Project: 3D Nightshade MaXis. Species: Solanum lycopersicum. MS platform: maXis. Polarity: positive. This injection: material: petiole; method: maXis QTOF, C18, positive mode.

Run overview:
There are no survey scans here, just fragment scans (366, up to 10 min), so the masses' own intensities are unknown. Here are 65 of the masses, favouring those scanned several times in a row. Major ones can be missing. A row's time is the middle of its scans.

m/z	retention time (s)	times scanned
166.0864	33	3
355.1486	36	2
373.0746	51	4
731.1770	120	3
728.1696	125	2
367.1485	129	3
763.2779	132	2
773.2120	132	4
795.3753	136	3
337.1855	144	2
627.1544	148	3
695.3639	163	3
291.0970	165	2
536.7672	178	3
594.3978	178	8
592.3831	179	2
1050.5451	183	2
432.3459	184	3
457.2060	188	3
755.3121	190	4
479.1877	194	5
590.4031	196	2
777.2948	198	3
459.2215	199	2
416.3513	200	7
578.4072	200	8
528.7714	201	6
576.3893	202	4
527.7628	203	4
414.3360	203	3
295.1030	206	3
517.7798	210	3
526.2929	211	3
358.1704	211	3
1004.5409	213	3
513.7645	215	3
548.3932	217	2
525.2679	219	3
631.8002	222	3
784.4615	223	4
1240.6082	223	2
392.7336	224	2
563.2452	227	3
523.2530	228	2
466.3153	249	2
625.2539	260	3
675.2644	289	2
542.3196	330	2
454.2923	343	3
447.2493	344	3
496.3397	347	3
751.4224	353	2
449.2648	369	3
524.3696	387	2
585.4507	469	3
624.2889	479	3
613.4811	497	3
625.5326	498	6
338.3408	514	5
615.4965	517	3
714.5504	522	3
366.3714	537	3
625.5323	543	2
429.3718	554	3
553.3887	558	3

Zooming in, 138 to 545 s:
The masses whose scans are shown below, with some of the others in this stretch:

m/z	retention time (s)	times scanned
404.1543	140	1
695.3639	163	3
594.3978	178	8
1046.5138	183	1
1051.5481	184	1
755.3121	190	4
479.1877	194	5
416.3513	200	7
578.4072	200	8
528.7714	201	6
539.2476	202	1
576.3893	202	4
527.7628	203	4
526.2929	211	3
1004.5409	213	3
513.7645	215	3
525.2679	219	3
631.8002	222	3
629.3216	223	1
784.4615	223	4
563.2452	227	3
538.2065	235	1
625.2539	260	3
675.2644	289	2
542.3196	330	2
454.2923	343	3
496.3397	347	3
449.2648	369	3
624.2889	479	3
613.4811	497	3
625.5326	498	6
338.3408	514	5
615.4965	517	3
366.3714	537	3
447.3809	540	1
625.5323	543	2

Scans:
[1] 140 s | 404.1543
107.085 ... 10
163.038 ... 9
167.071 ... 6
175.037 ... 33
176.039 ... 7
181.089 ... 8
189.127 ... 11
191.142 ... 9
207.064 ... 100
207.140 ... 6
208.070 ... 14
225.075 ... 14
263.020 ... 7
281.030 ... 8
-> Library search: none. Formula: undetermined. By mass alone: 167.071 C9H11O3+, 107.085 C8H11+.

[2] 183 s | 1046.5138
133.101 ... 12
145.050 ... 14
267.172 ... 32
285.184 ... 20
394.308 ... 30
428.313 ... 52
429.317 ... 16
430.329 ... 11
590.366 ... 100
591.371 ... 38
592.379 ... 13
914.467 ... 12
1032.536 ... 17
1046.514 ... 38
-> C50H80NO22+; most likely C50H79NO22 as [M+H]+. No structure assigned. (p = 0.72).
Peaks: 1046.514 C50H80NO22+ precursor; 285.184 C19H25O2+; 145.050 C6H9O4+; 133.101 C10H13+

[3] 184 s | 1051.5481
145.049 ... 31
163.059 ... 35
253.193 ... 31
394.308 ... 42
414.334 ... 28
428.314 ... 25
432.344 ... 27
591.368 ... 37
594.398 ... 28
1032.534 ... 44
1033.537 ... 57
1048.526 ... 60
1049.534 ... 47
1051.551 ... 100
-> C50H84NO22+; most likely C50H83NO22 as [M+H]+. No structure assigned. What was isolated is the M+1 isotope of that ion. (p = 0.78)

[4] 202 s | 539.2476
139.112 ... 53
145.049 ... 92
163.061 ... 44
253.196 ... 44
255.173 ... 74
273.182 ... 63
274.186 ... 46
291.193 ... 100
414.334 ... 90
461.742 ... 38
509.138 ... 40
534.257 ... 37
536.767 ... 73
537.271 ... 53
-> Tentative composition C27H39O11+. Much of the strong signal is not assigned to this ion.

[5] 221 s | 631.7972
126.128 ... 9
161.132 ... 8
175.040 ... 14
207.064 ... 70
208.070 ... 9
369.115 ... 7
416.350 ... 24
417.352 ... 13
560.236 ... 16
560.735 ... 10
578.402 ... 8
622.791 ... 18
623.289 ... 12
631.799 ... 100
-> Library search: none. Formula: undetermined. By mass alone: 126.128 C8H16N+.

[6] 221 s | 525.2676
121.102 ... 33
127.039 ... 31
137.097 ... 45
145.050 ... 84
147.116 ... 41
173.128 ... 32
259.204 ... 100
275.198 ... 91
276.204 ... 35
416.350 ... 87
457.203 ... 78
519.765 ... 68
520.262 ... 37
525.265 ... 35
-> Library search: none. Formula: undetermined. By mass alone: 147.116 C11H15+, 137.097 C9H13O+, 121.102 C9H13+.

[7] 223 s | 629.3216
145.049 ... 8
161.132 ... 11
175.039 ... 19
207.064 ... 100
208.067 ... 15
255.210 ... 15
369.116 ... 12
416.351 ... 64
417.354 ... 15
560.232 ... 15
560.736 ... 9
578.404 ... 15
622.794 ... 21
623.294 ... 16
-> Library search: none. Formula: undetermined. By mass alone: 161.132 C12H17+.

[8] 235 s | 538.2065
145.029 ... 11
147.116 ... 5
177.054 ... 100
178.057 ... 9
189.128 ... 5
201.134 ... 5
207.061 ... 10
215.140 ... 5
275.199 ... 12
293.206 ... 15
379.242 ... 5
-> Tentative composition C29H32NO9+. (p = 0.60).
Peaks: 189.128 C13H17O+; 177.054 C10H9O3+; 147.116 C11H15+; 145.029 C9H5O2+

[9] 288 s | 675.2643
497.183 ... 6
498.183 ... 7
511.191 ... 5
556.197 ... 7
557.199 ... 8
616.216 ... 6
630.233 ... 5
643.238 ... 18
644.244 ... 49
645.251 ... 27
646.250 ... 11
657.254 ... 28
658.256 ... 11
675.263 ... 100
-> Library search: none. Formula: undetermined. Precursor loses H2O to 657.254, CH4O to 643.238.

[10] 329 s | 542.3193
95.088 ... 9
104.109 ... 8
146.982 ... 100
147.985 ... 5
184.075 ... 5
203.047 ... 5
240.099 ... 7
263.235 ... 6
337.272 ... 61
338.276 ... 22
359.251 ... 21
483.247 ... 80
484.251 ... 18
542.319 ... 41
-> C26H50NNaO7P+; most likely C26H50NO7P as [M+Na]+. No structure assigned. (p = 0.99).
Peaks: 542.319 C26H50NNaO7P+ precursor; 483.247 C23H41NaO7P+ loss of C3H9N; 337.272 C19H38NaO3+; 184.075 C12H10NO+; 146.982 C2H5NaO4P+

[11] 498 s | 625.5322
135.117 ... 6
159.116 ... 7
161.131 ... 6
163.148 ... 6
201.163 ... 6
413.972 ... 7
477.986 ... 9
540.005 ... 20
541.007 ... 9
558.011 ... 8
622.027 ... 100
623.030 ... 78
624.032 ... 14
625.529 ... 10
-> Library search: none. Formula: undetermined. By mass alone: 163.148 C12H19+, 159.116 C12H15+, 135.117 C10H15+.

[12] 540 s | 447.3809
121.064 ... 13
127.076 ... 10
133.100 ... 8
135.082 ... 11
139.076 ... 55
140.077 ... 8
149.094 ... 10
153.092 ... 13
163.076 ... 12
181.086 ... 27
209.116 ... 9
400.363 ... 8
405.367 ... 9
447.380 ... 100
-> C29H51O3+; most likely C29H50O3 as [M+H]+. No structure assigned. (p = 0.79).
Peaks: 447.380 C29H51O3+ precursor; 209.116 C12H17O3+; 181.086 C10H13O3+; 163.076 C10H11O2+; 139.076 C8H11O2+; 133.100 C10H13+; 127.076 C7H11O2+; 121.064 C8H9O+
Possible structures for C29H50O3 [M+H]+ (probability): CC1=C(C)C(=O)C2(CCC(C)CCCC(C)CCCC(C)CCCC(C)C)OC2(C)C1=O (0.15); CC1=C(C)C2=C(CCC(C)(CCCC(C)CCCC(C)CCCC(C)C)O2)C(C)(O)C1=O (0.09); CC1=C(C)C(C)(O)C(=O)C2=C1OC(C)(CCCC(C)CCCC(C)CCCC(C)C)CC2 (0.07); not listed (0.69)

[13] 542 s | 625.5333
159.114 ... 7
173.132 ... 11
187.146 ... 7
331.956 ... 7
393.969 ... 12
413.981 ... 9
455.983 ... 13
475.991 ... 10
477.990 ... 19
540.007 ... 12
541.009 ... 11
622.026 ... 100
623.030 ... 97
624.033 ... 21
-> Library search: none. Formula: undetermined.

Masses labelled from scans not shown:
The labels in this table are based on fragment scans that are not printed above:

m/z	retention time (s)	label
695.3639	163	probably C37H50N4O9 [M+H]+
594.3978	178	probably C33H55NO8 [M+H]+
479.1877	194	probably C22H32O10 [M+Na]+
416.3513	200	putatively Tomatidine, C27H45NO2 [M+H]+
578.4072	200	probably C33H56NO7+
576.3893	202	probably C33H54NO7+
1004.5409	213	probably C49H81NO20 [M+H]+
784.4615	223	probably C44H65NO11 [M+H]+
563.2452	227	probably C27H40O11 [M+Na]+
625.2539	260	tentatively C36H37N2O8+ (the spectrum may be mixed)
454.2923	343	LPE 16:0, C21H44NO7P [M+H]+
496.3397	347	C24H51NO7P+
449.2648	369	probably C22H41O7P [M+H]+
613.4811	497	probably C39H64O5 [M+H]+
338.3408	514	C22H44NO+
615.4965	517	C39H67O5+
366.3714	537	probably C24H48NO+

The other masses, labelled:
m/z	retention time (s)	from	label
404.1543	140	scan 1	unknown
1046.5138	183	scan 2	probably C50H79NO22 [M+H]+
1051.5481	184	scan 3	perhaps an isotope peak of C50H84NO22+
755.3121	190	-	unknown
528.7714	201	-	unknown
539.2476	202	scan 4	tentatively C27H39O11+ (the spectrum may be mixed)
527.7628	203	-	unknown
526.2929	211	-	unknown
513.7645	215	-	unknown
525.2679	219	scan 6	unknown
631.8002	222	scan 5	unknown
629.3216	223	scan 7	unknown
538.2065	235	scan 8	tentatively C29H32NO9+
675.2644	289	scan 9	unknown
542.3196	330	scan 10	probably C26H50NO7P [M+Na]+
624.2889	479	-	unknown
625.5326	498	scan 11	unknown
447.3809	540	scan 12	probably C29H50O3 [M+H]+
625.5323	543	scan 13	unknown